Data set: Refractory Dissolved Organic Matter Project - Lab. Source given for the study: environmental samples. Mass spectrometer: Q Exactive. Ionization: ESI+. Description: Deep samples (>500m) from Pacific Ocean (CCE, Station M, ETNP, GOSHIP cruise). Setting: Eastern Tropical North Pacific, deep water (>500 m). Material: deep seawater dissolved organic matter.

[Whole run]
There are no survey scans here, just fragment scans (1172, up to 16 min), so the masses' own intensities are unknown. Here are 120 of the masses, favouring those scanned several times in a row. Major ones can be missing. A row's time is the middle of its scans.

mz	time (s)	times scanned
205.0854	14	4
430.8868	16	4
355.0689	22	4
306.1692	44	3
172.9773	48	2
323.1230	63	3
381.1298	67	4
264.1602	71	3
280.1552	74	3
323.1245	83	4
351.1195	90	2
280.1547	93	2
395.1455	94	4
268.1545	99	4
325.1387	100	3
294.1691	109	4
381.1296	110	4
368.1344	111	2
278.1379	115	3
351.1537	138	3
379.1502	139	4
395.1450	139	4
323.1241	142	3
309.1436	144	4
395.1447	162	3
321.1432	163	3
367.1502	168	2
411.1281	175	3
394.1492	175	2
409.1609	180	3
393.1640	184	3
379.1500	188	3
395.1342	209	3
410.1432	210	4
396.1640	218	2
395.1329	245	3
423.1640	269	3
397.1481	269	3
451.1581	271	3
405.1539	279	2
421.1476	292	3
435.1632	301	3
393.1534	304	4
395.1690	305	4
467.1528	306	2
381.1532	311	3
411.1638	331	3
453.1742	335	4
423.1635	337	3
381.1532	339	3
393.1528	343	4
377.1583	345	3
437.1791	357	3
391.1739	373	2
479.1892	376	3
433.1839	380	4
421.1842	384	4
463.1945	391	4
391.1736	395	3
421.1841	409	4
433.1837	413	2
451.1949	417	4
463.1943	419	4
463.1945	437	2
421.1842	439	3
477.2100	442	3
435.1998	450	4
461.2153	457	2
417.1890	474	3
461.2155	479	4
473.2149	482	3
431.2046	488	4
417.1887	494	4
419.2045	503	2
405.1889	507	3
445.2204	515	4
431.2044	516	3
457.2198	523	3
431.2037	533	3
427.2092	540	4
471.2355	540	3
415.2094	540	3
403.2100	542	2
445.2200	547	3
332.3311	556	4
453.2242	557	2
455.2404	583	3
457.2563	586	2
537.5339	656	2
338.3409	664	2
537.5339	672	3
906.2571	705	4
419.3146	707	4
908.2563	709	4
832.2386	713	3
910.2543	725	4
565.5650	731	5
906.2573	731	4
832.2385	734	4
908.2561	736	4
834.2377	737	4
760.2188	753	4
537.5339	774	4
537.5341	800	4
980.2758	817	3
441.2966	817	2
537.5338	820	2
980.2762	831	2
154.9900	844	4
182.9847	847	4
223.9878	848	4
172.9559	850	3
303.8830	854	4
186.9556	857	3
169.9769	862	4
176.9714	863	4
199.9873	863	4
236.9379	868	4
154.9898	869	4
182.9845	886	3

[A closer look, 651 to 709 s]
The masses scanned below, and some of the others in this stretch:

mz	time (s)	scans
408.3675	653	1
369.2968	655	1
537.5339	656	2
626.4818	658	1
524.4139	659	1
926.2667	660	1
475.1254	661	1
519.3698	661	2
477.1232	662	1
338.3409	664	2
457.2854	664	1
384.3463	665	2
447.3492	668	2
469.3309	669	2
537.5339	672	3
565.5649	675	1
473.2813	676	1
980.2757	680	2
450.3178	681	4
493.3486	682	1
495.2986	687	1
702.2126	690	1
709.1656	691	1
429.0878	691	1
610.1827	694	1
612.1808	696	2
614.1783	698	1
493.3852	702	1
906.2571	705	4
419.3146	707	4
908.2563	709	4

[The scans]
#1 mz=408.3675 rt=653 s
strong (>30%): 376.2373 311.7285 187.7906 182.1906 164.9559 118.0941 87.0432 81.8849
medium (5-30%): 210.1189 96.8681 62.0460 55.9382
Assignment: Composition C22H50NO5+; not identified further. A better scan would help confirm this.

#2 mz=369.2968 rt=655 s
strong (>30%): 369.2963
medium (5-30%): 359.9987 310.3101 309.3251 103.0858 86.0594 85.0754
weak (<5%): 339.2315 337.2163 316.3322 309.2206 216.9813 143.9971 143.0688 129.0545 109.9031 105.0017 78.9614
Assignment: Ion formula probably C20H42NaO4+. Another ion of the same compound would help confirm this.

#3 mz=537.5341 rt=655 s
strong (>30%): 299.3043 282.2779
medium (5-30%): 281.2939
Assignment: [M+H]+ of C34H68N2O2; probably N-[2-(hexadecanoylamino)ethyl]hexadecanamide, CCCCCCCCCCCCCCCC(=O)NCCNC(=O)CCCCCCCCCCCCCCC or a near isomer. Likely class: Fatty Acyls.

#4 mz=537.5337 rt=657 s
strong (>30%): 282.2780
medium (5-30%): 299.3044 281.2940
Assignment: [M+H]+ of C34H68N2O2; probably N-[2-(hexadecanoylamino)ethyl]hexadecanamide, CCCCCCCCCCCCCCCC(=O)NCCNC(=O)CCCCCCCCCCCCCCC or a near isomer.

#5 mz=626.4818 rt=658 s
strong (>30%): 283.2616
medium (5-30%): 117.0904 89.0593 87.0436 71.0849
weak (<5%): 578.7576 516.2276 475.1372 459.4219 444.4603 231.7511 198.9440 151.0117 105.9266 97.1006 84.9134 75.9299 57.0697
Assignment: Ion C32H68NO10+, likely [M+NH4]+ of C32H64O10; structure open. A better scan would help confirm this.
Possible structures for C32H64O10 [M+NH4]+ (probability): CCCCCCCCCCCCCCCC(=O)OCCOCCOCCOCCOCCOCCOCCOCCO 44% | other 56%

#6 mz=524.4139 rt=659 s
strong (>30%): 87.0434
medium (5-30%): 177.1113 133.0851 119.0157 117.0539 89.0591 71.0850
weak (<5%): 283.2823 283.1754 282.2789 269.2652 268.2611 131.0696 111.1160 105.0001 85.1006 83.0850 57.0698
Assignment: Low-mass fragments fit 133.0851 C6H13O3+, 117.0539 C5H9O3+, 89.0591 C4H9O2+, 87.0434 C4H7O2+, 71.0850 C5H11+. Ranked ion formulas (unconfirmed): C27H58NO8+ 0.49.

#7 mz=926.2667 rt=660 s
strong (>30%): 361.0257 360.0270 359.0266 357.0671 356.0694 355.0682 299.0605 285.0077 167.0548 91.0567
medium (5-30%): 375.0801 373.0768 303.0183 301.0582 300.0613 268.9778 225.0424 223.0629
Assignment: Reads as siloxane background ion.

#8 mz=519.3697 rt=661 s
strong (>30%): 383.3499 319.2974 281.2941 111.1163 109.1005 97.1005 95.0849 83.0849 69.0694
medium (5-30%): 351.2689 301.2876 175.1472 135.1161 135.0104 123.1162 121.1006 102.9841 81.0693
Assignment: Low-mass fragments fit 109.1005 C8H13+, 97.1005 C7H13+, 95.0849 C7H11+, 83.0849 C6H11+, 69.0694 C5H9+.

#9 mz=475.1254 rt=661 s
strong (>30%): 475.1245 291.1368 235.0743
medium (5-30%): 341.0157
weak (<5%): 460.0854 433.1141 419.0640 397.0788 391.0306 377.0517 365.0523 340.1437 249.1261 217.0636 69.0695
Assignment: Ion formula probably C28H28BrO2+.

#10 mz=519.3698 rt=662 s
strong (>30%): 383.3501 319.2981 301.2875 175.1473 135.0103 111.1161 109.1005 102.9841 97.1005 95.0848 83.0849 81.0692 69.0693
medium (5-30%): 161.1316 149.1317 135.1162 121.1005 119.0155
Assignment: Low-mass fragments fit 111.1161 C8H15+, 97.1005 C7H13+, 95.0848 C7H11+, 83.0849 C6H11+, 69.0693 C5H9+. Ranked ion formulas (unconfirmed): C28H55O6S+ 0.42.

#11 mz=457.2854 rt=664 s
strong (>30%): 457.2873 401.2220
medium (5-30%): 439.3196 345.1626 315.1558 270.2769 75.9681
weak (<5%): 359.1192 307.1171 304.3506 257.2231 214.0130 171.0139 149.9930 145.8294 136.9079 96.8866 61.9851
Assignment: Precursor loses C4H8 to 401.2220. Ion formula probably C28H42O3P+. A better scan would help confirm this.
Possible structures for C28H41O3P [M+H]+ (probability): CC(C)(C)c1cc(C(C)(C)C)c2op(O)oc3c(C(C)(C)C)cc(C(C)(C)C)cc3c2c1 17% | other 83%

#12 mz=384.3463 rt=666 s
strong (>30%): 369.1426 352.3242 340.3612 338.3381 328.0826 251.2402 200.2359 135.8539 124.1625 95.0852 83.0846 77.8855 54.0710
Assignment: Ion C23H46NO3+, likely [M+H]+ of C23H45NO3; structure open.

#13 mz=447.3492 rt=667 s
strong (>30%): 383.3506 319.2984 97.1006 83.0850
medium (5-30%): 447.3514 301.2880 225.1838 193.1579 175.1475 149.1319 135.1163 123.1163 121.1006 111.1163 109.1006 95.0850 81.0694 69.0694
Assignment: Low-mass fragments fit 111.1163 C8H15+, 97.1006 C7H13+, 95.0850 C7H11+, 83.0850 C6H11+, 69.0694 C5H9+. Ranked ion formulas (unconfirmed): C25H51O4S+ 0.48.

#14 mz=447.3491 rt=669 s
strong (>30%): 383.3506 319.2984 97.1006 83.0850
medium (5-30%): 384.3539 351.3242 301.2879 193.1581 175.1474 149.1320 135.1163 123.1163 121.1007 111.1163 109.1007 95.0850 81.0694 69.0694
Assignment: Low-mass fragments fit 111.1163 C8H15+, 97.1006 C7H13+, 95.0850 C7H11+, 83.0850 C6H11+, 69.0694 C5H9+. Ranked ion formulas (unconfirmed): C25H51O4S+ 0.42.

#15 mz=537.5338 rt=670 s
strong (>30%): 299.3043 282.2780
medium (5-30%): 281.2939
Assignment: [M+H]+ of C34H68N2O2; probably N-[2-(hexadecanoylamino)ethyl]hexadecanamide, CCCCCCCCCCCCCCCC(=O)NCCNC(=O)CCCCCCCCCCCCCCC or a near isomer. Likely class: Fatty Acyls.

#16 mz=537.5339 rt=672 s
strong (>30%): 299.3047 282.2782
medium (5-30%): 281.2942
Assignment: [M+H]+ of C34H68N2O2; probably N-[2-(hexadecanoylamino)ethyl]hexadecanamide, CCCCCCCCCCCCCCCC(=O)NCCNC(=O)CCCCCCCCCCCCCCC or a near isomer.

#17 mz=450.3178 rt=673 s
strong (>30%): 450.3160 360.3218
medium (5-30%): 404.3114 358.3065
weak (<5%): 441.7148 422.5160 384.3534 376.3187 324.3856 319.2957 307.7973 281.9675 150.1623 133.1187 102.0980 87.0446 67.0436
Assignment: Ranked ion formulas (unconfirmed): C24H45NNaO5+ 0.17.

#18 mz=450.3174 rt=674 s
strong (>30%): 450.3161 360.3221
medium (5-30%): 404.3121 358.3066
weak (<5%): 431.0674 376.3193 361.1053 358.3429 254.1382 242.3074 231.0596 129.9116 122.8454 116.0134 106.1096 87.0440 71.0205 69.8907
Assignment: Ranked ion formulas (unconfirmed): C24H45NNaO5+ 0.10.

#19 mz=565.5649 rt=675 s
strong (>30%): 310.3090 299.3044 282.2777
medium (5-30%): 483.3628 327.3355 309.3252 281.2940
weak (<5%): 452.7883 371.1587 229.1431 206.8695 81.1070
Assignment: Fragment formulas: 327.3355 C20H43N2O+, 310.3090 C20H40NO+, 299.3044 C18H39N2O+, 282.2777 C18H36NO+. [M+H]+ of C36H72N2O2; probably N-[2-(hexadecanoylamino)ethyl]octadecanamide, CCCCCCCCCCCCCCCCCC(=O)NCCNC(=O)CCCCCCCCCCCCCCC or a near isomer. Likely class: Fatty Acyls.

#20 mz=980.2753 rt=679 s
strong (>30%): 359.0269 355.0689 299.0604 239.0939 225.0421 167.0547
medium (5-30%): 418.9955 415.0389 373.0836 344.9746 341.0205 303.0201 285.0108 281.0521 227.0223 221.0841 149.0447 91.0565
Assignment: Reads as siloxane background ion.

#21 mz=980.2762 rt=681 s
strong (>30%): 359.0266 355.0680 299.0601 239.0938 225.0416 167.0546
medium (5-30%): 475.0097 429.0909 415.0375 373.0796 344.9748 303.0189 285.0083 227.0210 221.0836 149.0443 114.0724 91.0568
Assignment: Reads as siloxane background ion.

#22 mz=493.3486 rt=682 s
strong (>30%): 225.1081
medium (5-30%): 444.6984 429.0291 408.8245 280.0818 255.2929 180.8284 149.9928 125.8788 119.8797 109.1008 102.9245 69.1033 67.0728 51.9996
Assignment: Ion formula probably C27H50NaO6+.

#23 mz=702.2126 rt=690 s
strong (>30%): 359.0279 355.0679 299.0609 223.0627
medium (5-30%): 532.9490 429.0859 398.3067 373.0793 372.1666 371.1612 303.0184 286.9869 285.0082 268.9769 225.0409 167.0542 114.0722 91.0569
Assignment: Reads as siloxane background ion.

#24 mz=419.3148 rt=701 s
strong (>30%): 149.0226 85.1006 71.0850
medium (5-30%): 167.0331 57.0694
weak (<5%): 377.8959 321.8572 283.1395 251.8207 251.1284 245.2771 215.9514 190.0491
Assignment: Formula C26H42O4 ([M+H]+), rings plus double bonds: 6. No structure assigned.

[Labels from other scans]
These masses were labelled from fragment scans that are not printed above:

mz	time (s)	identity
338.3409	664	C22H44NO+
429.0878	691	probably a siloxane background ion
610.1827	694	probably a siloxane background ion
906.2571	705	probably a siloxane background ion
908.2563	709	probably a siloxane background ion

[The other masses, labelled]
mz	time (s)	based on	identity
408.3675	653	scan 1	probably C22H50NO5+
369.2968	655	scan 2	tentatively C20H42NaO4+
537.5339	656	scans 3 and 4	likely N-[2-(hexadecanoylamino)ethyl]hexadecanamide or an isomer, C34H68N2O2 [M+H]+, usually a lab contaminant
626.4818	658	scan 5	probably C32H64O10 [M+NH4]+
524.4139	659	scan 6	unknown
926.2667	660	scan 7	probably a siloxane background ion
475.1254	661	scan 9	tentatively C28H28BrO2+
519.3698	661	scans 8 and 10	unknown
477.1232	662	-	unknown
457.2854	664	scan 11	tentatively C28H42O3P+
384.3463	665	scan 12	probably C23H45NO3 [M+H]+
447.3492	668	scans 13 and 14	unknown
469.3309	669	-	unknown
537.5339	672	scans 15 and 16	likely N-[2-(hexadecanoylamino)ethyl]hexadecanamide or an isomer, C34H68N2O2 [M+H]+, usually a lab contaminant
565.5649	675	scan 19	likely N-[2-(hexadecanoylamino)ethyl]octadecanamide or an isomer, C36H72N2O2 [M+H]+, usually a lab contaminant
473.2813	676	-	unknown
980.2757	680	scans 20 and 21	probably a siloxane background ion
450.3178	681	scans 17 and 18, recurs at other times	unknown (perhaps background, or a peak's tail)
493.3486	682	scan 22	tentatively C27H50NaO6+
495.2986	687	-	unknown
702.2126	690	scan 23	probably a siloxane background ion
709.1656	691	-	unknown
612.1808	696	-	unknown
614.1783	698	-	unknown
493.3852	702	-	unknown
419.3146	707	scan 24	probably C26H42O4 [M+H]+